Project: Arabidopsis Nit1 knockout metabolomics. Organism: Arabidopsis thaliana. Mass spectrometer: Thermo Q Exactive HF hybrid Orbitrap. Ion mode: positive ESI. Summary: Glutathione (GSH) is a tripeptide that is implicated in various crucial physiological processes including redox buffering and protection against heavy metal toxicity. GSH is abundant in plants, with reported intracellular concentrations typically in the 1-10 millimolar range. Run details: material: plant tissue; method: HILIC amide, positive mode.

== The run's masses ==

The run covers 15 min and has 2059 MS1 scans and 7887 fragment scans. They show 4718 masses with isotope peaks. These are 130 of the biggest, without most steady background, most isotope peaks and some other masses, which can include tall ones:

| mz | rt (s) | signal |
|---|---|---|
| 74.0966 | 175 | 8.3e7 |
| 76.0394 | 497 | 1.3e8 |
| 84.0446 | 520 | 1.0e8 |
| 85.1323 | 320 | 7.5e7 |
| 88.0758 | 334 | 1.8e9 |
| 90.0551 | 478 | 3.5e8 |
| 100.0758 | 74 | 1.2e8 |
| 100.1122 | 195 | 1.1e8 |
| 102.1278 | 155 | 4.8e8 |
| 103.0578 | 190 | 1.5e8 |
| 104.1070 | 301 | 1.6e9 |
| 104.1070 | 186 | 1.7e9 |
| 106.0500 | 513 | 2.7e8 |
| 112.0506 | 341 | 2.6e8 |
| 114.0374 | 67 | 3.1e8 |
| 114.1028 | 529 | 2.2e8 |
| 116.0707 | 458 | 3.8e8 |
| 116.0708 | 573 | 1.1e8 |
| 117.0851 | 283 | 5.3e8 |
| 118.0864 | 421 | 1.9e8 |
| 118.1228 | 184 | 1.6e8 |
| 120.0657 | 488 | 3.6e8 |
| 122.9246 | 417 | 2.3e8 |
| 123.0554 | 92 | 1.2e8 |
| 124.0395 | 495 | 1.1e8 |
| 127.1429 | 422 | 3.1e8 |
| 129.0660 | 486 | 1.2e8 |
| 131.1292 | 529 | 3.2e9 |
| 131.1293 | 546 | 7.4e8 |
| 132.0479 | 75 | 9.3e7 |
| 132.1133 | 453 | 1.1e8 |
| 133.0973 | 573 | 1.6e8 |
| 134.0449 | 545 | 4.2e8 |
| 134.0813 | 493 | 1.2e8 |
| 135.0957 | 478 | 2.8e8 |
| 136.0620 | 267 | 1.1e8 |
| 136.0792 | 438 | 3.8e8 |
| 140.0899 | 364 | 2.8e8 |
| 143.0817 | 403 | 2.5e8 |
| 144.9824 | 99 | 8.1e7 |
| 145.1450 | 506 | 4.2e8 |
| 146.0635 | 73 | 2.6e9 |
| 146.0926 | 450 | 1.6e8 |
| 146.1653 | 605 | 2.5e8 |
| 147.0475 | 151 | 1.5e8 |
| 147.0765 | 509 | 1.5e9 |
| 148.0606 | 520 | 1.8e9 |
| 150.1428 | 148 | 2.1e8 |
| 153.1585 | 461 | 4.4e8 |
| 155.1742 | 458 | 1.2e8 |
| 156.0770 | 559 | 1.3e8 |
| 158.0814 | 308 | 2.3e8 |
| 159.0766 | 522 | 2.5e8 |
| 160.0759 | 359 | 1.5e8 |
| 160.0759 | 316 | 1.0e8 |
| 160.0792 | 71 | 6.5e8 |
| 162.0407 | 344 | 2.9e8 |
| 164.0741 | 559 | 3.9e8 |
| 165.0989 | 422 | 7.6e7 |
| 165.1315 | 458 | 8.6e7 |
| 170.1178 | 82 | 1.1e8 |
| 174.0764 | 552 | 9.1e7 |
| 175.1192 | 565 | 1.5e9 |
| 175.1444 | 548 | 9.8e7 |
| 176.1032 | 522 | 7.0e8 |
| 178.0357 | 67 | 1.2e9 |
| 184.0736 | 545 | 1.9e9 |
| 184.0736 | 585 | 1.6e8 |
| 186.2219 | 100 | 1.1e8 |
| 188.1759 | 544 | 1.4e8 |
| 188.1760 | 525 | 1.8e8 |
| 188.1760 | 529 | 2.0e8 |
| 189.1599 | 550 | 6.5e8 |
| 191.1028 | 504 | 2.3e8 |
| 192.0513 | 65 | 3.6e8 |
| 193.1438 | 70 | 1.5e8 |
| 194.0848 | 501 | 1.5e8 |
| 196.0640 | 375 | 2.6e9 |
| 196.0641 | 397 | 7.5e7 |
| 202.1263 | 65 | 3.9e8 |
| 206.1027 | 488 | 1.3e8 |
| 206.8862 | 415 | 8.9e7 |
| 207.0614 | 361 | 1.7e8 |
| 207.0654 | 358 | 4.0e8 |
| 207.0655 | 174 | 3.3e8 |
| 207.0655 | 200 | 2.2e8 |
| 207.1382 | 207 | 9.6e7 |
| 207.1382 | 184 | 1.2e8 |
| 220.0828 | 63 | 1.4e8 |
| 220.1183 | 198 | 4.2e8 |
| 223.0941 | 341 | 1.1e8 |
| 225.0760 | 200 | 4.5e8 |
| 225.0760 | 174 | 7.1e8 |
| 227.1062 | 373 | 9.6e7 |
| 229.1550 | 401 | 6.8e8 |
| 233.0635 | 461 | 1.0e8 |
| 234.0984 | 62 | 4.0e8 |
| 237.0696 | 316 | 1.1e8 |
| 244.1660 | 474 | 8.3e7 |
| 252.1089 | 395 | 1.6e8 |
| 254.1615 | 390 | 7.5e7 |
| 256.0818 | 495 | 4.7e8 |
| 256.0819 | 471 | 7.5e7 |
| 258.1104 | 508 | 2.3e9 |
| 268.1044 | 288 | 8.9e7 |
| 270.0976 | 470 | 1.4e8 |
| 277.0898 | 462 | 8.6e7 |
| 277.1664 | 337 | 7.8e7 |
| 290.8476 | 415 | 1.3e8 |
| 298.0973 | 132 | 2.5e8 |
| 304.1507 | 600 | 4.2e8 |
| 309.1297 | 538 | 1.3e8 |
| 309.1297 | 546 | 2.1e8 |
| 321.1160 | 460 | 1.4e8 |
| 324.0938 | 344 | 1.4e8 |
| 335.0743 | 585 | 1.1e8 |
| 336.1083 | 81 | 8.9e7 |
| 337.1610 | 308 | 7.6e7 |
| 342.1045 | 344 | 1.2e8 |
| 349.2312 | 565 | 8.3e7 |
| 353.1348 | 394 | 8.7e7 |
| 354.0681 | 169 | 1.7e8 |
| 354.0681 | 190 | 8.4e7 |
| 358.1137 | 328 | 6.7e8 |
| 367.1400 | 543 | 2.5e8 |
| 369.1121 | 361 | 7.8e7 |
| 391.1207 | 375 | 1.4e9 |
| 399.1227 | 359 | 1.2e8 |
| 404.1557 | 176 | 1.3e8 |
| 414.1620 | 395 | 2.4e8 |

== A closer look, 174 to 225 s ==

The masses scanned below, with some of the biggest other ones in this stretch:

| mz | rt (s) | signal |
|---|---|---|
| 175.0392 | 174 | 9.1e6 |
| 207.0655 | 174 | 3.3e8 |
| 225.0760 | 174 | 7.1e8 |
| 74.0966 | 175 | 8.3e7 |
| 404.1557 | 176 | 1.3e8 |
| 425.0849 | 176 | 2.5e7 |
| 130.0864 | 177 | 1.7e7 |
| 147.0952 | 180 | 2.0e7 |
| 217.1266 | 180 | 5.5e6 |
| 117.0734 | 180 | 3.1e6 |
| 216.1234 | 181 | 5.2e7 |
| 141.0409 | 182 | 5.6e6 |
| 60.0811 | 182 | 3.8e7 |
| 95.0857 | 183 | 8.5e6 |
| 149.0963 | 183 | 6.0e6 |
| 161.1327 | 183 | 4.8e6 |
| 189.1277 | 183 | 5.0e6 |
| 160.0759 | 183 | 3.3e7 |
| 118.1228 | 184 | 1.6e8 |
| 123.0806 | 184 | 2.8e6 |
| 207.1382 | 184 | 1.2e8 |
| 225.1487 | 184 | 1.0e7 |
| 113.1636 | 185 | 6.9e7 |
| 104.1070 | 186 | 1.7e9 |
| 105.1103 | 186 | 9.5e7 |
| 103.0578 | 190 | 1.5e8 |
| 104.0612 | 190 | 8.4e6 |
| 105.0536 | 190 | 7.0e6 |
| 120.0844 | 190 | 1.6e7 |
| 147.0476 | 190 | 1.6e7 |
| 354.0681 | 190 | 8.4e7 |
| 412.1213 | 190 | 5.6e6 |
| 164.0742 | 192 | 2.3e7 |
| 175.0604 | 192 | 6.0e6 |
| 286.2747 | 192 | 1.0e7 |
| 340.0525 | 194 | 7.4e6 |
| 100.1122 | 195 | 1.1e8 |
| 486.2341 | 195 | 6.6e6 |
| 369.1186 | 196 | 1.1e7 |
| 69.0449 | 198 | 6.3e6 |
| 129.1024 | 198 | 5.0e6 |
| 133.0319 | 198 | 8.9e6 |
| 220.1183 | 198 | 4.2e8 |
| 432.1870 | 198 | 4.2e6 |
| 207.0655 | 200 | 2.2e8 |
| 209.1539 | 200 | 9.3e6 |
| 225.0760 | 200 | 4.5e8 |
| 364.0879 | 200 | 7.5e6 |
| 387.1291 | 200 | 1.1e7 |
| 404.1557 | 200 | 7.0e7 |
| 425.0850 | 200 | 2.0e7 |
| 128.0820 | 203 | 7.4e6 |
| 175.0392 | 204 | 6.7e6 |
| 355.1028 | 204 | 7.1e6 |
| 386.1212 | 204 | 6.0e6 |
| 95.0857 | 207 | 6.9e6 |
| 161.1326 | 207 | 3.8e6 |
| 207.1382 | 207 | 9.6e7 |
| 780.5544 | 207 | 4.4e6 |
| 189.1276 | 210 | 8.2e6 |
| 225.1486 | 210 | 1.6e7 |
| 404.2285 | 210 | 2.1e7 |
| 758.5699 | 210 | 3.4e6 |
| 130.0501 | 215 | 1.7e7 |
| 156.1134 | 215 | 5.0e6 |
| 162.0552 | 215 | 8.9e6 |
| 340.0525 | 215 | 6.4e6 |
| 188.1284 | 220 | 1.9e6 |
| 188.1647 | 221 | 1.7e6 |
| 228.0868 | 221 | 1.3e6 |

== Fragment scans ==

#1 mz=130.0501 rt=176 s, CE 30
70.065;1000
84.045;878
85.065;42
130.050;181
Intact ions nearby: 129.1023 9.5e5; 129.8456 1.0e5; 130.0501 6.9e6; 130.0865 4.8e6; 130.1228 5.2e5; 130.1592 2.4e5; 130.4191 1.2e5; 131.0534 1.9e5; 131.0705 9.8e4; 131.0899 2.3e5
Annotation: Composition C5H8NO3+; not identified further.
Peaks: m/z 130.050 C5H8NO3+ (precursor) | m/z 84.045 C4H6NO+

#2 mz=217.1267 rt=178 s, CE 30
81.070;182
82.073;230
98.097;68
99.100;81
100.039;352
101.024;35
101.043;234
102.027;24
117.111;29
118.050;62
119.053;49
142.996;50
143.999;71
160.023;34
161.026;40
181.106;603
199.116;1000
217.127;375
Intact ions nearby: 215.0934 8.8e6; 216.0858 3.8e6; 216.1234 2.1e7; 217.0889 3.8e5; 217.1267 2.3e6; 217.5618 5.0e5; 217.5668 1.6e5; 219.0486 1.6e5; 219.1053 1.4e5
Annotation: Losses from the precursor: H2O to 199.116, 2 H2O to 181.106. By mass alone: 81.070 C6H9+.

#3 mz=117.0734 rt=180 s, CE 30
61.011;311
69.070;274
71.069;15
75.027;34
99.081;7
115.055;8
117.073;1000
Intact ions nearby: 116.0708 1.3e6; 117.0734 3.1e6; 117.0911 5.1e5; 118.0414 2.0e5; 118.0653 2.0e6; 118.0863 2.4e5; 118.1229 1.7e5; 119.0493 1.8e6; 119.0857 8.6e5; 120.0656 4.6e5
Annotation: Composition C6H13S+; not identified further.
Peaks: m/z 117.073 C6H13S+ (precursor) | m/z 75.027 C3H7S+ | m/z 69.070 C5H9+ | m/z 61.011 C2H5S+

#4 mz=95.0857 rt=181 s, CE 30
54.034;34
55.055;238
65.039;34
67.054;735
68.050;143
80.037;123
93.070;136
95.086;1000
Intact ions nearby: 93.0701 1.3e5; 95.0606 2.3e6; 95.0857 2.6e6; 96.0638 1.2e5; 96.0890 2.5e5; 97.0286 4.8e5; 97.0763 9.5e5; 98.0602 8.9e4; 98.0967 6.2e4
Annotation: Composition C7H11+; not identified further.
Peaks: m/z 95.086 C7H11+ (precursor) | m/z 67.054 C5H7+ | m/z 65.039 C5H5+ | m/z 55.055 C4H7+

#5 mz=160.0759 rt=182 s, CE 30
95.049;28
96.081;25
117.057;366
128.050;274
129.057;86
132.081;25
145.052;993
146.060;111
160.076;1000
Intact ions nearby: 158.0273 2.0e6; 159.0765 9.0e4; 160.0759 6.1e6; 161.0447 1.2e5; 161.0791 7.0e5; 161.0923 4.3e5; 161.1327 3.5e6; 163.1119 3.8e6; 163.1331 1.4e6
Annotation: Composition C10H10NO+; not identified further.
Peaks: m/z 160.076 C10H10NO+ (precursor) | m/z 146.060 C9H8NO+ | m/z 145.052 C9H7NO+• | m/z 128.050 C9H6N+ | m/z 117.057 C8H7N+•

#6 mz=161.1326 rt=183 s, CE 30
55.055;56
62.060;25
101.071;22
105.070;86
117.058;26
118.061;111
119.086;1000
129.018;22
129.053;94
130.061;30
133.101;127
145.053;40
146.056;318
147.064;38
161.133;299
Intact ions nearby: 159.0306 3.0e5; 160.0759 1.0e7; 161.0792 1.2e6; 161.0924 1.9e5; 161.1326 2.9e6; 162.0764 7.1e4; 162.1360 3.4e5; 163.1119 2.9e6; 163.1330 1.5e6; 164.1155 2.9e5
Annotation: Composition C12H17+; not identified further. May be an in-source fragment.
Peaks: m/z 161.133 C12H17+ (precursor) | m/z 133.101 C10H13+ | m/z 119.086 C9H11+ | m/z 105.070 C8H9+ | m/z 55.055 C4H7+

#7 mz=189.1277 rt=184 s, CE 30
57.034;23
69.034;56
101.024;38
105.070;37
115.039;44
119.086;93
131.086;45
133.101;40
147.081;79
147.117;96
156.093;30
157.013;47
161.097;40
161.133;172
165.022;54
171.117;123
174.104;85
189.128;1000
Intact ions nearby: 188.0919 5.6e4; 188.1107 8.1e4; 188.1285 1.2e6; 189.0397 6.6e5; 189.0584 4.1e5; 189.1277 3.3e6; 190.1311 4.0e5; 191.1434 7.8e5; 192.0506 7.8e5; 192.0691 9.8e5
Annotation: Composition C13H17O+; not identified further. May be an in-source fragment.
Peaks: m/z 189.128 C13H17O+ (precursor) | m/z 174.104 C12H14O+• | m/z 171.117 C13H15+ | m/z 161.133 C12H17+ | m/z 161.097 C11H13O+ | m/z 156.093 C12H12+• | m/z 147.117 C11H15+ | m/z 147.081 C10H11O+ | m/z 133.101 C10H13+ | m/z 131.086 C10H11+ | m/z 119.086 C9H11+ | m/z 105.070 C8H9+ | m/z 69.034 C4H5O+ | m/z 57.034 C3H5O+

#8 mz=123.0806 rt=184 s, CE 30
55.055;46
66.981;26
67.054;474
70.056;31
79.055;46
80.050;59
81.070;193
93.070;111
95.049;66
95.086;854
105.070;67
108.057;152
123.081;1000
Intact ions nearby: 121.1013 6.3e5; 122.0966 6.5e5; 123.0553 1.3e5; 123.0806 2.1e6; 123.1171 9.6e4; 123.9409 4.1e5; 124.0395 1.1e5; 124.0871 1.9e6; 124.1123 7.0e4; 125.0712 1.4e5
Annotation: Composition C8H11O+; not identified further. May be an in-source fragment.
Peaks: m/z 123.081 C8H11O+ (precursor) | m/z 108.057 C7H8O+• | m/z 105.070 C8H9+ | m/z 95.086 C7H11+ | m/z 95.049 C6H7O+ | m/z 93.070 C7H9+ | m/z 81.070 C6H9+ | m/z 79.055 C6H7+ | m/z 67.054 C5H7+ | m/z 55.055 C4H7+

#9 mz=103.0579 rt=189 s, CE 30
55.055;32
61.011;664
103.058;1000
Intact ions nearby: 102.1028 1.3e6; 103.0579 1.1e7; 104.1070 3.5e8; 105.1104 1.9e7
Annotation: Composition C5H11S+; not identified further.
Chance of each structure for C5H12OS [M+H-H2O]+: 4-methylsulanylbutan-2-ol, CSCCC(C)O 0.21 | 4-(Methylthio)butanol, CSCCCCO 0.07 | not listed 0.72
Peaks: m/z 103.058 C5H11S+ (precursor) | m/z 61.011 C2H5S+ | m/z 55.055 C4H7+

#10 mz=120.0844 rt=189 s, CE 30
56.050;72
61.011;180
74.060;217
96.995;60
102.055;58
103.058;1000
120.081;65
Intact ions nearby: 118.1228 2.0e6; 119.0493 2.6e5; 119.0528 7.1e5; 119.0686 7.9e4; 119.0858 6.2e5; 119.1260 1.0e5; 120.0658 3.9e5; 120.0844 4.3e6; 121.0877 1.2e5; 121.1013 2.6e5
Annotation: Composition C5H14NS+; not identified further.
Peaks: m/z 103.058 C5H11S+ | m/z 61.011 C2H5S+ | m/z 56.050 C3H6N+

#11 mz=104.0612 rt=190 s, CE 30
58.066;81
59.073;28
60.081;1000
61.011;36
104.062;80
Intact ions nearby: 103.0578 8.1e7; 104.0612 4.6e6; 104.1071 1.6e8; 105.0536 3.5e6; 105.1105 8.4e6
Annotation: Best ion formula, uncertain: C5H11S+. What was isolated is the M+1 isotope of that ion. The spectrum may be mixed.

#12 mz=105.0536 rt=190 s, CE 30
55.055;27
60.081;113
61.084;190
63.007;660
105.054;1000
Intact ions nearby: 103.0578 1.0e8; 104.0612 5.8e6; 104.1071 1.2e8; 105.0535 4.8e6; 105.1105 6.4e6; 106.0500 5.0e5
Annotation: Losses from the precursor: C3H6 to 63.007. The spectrum may be mixed.

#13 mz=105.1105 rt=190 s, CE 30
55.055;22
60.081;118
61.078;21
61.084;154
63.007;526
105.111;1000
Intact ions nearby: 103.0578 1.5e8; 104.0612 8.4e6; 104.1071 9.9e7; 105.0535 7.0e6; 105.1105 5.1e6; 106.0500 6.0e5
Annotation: Composition C5H14NO+; not identified further. What was isolated is the M+1 isotope of that ion. The spectrum may be mixed.

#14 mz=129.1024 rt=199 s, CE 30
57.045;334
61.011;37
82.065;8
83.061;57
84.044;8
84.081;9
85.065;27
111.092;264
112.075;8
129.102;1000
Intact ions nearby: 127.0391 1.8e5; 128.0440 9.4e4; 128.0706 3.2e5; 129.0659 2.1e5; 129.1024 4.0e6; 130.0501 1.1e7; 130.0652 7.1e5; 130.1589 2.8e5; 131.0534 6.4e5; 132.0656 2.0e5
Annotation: Composition C6H13N2O+; not identified further.
Peaks: m/z 129.102 C6H13N2O+ (precursor) | m/z 111.092 C6H11N2+ | m/z 85.065 C5H9O+ | m/z 83.061 C4H7N2+ | m/z 57.045 C2H5N2+

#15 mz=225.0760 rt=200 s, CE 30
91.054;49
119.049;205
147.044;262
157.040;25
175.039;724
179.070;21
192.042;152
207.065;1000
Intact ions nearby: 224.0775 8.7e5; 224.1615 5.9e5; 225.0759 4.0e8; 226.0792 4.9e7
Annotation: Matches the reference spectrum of Sinapic acid. Formula C11H12O5, ion [M+H]+, structure COc1cc(C=CC(=O)O)cc(OC)c1O.
Peaks: m/z 207.065 C11H11O4+ | m/z 192.042 C10H8O4+• | m/z 179.070 C10H11O3+ | m/z 175.039 C10H7O3+ | m/z 147.044 C9H7O2+ coumaroyl acylium | m/z 119.049 C8H7O+ | m/z 91.054 C7H7+ benzyl/tropylium

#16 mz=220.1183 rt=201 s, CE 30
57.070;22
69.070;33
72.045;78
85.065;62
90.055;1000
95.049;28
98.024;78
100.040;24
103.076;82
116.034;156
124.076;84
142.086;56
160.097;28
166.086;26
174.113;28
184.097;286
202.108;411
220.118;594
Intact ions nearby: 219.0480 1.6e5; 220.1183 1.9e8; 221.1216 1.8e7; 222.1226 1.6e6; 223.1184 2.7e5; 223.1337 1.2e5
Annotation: Putatively pantothenic acid (C9H17NO5, [M+H]+): CC(C)(CO)C(O)C(=O)NCCC(=O)O.
Peaks: m/z 220.118 C9H18NO5+ (precursor) | m/z 202.108 C9H16NO4+ | m/z 184.097 C9H14NO3+ | m/z 174.113 C8H16NO3+ | m/z 166.086 C9H12NO2+ | m/z 160.097 C7H14NO3+ from *CNC(=O)C(O)C(C)(C)CO | m/z 142.086 C7H12NO2+ | m/z 124.076 C7H10NO+ | m/z 116.034 C4H6NO3+ from *C(=O)NCCC(=O)O | m/z 103.076 C5H11O2+ from *C(O)C(C)(C)CO | m/z 100.040 C4H6NO2+ | m/z 98.024 C4H4NO2+ | m/z 95.049 C6H7O+ | m/z 90.055 C3H8NO2+ | m/z 85.065 C5H9O+ | m/z 72.045 C3H6NO+ | m/z 69.070 C5H9+ | m/z 57.070 C4H9+

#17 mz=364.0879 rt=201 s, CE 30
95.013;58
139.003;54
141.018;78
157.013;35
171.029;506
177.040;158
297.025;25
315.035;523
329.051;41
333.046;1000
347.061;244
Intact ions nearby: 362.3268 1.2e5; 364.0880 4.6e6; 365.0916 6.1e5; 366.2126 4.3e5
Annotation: C13H18NO11+; most likely C13H14O11 as [M+NH4]+. No structure assigned.
Peaks: m/z 347.061 C13H15O11+ | m/z 333.046 C12H13O11+ | m/z 329.051 C13H13O10+ | m/z 315.035 C12H11O10+ | m/z 177.040 C6H9O6+ | m/z 171.029 C7H7O5+ | m/z 141.018 C6H5O4+ | m/z 95.013 C5H3O2+

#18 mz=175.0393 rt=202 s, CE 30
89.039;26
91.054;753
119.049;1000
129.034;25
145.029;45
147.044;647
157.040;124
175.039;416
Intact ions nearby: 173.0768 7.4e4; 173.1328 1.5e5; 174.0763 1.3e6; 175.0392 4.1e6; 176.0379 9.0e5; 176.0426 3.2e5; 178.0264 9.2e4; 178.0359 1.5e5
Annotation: Composition C10H7O3+; not identified further. May be an in-source fragment.
Peaks: m/z 147.044 C9H7O2+ | m/z 145.029 C9H5O2+ | m/z 119.049 C8H7O+ | m/z 91.054 C7H7+

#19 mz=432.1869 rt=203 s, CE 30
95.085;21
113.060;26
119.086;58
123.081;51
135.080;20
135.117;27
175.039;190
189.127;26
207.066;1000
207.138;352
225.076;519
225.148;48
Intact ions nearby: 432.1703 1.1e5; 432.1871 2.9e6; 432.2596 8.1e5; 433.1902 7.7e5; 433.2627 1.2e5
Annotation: C19H30NO10+; most likely C19H26O10 as [M+NH4]+. No structure assigned.
Chance of each structure for C19H26O10 [M+NH4]+: CCOC1OC(COC(=O)C=Cc2cc(OC)c(O)c(OC)c2)C(O)C(O)C1O (in silico) 0.14 | CCOC1OC(CO)C(O)C(O)C1OC(=O)C=Cc1cc(OC)c(O)c(OC)c1 0.05 | not listed 0.81
Peaks: m/z 225.148 C13H21O3+ | m/z 225.076 C11H13O5+ | m/z 207.138 C13H19O2+ | m/z 207.066 C11H11O4+ | m/z 175.039 C10H7O3+ | m/z 123.081 C8H11O+ | m/z 119.086 C9H11+

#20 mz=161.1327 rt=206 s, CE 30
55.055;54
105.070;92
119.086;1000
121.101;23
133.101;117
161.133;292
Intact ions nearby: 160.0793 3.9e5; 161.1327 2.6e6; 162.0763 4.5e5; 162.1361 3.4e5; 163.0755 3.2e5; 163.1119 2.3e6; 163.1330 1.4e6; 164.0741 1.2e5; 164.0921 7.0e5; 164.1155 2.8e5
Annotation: Composition C12H17+; not identified further.
Peaks: m/z 161.133 C12H17+ (precursor) | m/z 133.101 C10H13+ | m/z 119.086 C9H11+ | m/z 105.070 C8H9+ | m/z 55.055 C4H7+

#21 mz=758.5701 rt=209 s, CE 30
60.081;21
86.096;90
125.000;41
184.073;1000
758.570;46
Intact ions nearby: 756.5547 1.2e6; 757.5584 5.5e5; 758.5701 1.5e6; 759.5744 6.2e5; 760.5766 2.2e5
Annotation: Fragments are those of a phosphatidylcholine. Mass fits PC 34:2, C42H80NO8P, as [M+H]+.
Peaks: m/z 758.570 C42H81NO8P+ (precursor) | m/z 184.073 C5H15NO4P+ | m/z 125.000 C2H6O4P+ | m/z 86.096 C5H12N+

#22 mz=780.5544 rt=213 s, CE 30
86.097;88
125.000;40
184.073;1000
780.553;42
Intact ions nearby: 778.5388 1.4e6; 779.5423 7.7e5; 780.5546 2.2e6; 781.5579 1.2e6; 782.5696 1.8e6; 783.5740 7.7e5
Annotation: Elutes with scan 21, and together they fit one molecule, C42H80NO8P, as [M+H]+ there and [M+Na]+ here. So this ion is probably C42H80NNaO8P+.
Peaks: m/z 780.553 C42H80NNaO8P+ (precursor) | m/z 86.097 C5H12N+

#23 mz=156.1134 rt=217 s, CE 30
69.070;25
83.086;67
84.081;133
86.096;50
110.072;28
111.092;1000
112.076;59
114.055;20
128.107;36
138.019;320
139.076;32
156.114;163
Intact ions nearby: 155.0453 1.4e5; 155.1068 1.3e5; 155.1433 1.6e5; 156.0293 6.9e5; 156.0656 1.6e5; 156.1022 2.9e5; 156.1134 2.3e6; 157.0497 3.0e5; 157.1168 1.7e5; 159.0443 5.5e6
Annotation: C7H14N3O+; most likely C7H13N3O as [M+H]+. No structure assigned.
Peaks: m/z 156.114 C7H14N3O+ (precursor) | m/z 112.076 C6H10NO+ | m/z 111.092 C6H11N2+ | m/z 86.096 C5H12N+ | m/z 84.081 C5H10N+ | m/z 83.086 C6H11+

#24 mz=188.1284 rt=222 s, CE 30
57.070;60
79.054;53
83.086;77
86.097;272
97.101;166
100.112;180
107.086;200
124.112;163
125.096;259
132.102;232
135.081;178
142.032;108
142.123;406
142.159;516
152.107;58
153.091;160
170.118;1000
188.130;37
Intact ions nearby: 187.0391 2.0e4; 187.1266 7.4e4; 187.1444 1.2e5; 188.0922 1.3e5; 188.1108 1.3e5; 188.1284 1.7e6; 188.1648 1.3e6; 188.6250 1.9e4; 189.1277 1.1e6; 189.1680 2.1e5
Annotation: C9H18NO3+; most likely C9H17NO3 as [M+H]+. No structure assigned.
Peaks: m/z 188.130 C9H18NO3+ (precursor) | m/z 170.118 C9H16NO2+ | m/z 153.091 C9H13O2+ | m/z 152.107 C9H14NO+ | m/z 142.123 C8H16NO+ | m/z 135.081 C9H11O+ | m/z 132.102 C6H14NO2+ | m/z 125.096 C8H13O+ | m/z 124.112 C8H14N+ | m/z 107.086 C8H11+ | m/z 100.112 C6H14N+ | m/z 97.101 C7H13+ | m/z 86.097 C5H12N+ | m/z 83.086 C6H11+ | m/z 79.054 C6H7+ | m/z 57.070 C4H9+

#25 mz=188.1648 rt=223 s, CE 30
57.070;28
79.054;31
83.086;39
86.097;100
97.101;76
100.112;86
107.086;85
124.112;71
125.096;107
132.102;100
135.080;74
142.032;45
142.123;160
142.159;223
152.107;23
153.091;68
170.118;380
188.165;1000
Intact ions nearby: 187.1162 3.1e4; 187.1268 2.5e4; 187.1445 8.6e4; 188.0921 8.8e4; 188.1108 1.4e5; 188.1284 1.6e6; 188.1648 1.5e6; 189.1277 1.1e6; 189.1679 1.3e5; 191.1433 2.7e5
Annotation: C10H22NO2+; most likely C10H21NO2 as [M+H]+. No structure assigned. Class: Carboxylic acids and derivatives. The spectrum may be mixed.
Peaks: m/z 188.165 C10H22NO2+ (precursor) | m/z 142.159 C9H20N+ | m/z 142.123 C8H16NO+ | m/z 132.102 C6H14NO2+ | m/z 125.096 C8H13O+ | m/z 124.112 C8H14N+ | m/z 107.086 C8H11+ | m/z 100.112 C6H14N+ | m/z 97.101 C7H13+ | m/z 86.097 C5H12N+ | m/z 83.086 C6H11+ | m/z 79.054 C6H7+ | m/z 57.070 C4H9+

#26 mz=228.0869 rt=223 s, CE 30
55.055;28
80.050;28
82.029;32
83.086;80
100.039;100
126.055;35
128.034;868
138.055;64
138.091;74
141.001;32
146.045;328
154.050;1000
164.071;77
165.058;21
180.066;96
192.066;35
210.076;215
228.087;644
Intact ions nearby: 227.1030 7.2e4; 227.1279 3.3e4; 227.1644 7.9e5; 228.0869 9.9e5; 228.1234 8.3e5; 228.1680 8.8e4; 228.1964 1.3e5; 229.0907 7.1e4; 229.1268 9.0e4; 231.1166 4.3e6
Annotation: Best ion formula, uncertain: C10H14NO5+. This spectrum alone may not be enough to confirm it. The spectrum may be mixed.
Peaks: m/z 228.087 C10H14NO5+ (precursor) | m/z 210.076 C10H12NO4+ | m/z 180.066 C9H10NO3+ | m/z 164.071 C9H10NO2+ | m/z 154.050 C7H8NO3+ | m/z 146.045 C5H8NO4+ | m/z 138.091 C8H12NO+ | m/z 138.055 C7H8NO2+ | m/z 128.034 C5H6NO3+ | m/z 100.039 C4H6NO2+ | m/z 83.086 C6H11+

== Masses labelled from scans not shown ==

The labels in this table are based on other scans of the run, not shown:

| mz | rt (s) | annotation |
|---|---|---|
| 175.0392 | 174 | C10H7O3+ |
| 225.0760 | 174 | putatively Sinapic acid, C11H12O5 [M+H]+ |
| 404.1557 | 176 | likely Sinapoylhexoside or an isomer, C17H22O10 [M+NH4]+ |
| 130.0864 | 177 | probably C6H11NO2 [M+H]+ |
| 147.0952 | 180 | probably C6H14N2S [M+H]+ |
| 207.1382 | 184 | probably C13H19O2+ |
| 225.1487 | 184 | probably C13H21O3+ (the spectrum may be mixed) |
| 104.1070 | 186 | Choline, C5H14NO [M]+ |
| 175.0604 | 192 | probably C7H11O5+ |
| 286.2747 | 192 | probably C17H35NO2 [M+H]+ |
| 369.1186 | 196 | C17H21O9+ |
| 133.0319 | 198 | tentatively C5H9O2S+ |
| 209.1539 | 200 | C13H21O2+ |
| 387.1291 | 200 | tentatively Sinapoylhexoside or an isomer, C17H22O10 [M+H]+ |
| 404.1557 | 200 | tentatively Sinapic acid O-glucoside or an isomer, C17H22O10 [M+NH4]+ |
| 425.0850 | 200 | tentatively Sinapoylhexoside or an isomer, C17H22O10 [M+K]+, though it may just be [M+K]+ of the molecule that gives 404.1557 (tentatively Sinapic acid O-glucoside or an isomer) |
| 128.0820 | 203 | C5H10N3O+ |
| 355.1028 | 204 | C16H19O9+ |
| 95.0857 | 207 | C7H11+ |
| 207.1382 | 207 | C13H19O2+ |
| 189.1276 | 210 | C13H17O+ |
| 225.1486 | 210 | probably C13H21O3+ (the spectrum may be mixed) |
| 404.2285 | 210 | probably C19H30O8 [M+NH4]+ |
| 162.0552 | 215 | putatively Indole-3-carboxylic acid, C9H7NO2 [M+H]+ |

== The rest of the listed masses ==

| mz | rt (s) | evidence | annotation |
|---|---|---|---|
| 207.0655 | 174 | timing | probably [M+H-H2O]+ of the molecule that gives 225.0760 (putatively Sinapic acid) |
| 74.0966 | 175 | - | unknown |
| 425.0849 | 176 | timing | probably [M+K]+ of the molecule that gives 404.1557 (likely Sinapoylhexoside or an isomer) |
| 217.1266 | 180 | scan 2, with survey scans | probably an isotope peak of 216.1234 |
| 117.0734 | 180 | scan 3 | C6H13S+ |
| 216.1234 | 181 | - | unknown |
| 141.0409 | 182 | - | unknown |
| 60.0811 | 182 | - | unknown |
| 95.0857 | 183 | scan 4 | C7H11+ |
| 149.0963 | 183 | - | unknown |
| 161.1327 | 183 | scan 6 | probably C12H17+ |
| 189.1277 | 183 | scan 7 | C13H17O+ |
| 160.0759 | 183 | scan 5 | C10H10NO+ |
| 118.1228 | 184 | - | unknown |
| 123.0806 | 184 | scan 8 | C8H11O+ |
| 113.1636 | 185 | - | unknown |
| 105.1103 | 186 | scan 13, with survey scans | probably an isotope peak of 104.1070 |
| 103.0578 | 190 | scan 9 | C5H11S+ |
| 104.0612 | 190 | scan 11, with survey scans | probably an isotope peak of 103.0578 |
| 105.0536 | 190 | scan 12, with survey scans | probably an isotope peak of 103.0578 |
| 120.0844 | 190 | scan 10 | C5H14NS+ |
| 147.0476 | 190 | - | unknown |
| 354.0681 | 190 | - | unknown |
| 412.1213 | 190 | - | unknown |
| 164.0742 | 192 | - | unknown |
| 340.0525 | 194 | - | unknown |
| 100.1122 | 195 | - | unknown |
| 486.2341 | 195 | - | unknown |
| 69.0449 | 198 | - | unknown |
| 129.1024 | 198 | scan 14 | C6H13N2O+ |
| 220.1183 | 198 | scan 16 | putatively pantothenic acid, C9H17NO5 [M+H]+ |
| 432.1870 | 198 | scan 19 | probably C19H26O10 [M+NH4]+ |
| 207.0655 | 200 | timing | probably [M+H-H2O]+ of the molecule that gives 225.0760 (putatively Sinapic acid) |
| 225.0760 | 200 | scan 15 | putatively Sinapic acid, C11H12O5 [M+H]+ |
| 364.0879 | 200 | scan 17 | probably C13H14O11 [M+NH4]+ |
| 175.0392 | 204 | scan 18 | C10H7O3+ |
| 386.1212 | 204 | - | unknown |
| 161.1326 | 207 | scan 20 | C12H17+ |
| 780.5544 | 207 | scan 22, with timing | probably [M+Na]+ of the molecule that gives 758.5699 (PC 34:2) |
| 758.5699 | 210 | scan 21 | PC 34:2, C42H80NO8P [M+H]+ |
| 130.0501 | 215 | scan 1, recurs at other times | C5H8NO3+ (perhaps background, or a peak's tail) |
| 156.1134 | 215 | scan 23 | probably C7H13N3O [M+H]+ |
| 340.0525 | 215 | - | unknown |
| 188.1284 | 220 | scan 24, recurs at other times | probably C9H17NO3 [M+H]+ (perhaps background, or a peak's tail) |
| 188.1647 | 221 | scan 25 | probably C10H21NO2 [M+H]+ (the spectrum may be mixed) |
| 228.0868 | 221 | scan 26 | tentatively C10H14NO5+ (the spectrum may be mixed) |

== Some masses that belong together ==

- At 174 s, 2 masses probably come from one molecule, putatively Sinapic acid (C11H12O5): 225.0760 [M+H]+ and 207.0655 [M+H-H2O]+.
- At 176 s, 2 masses probably come from one molecule, likely Sinapoylhexoside or an isomer (C17H22O10): 404.1557 [M+NH4]+ and 425.0849 [M+K]+.
- At 200 s, 2 masses probably come from one molecule, putatively Sinapic acid (C11H12O5): 225.0760 [M+H]+ and 207.0655 [M+H-H2O]+.
- At 210 s, 2 masses probably come from one molecule, PC 34:2 (C42H80NO8P): 758.5699 [M+H]+ and 780.5544 [M+Na]+.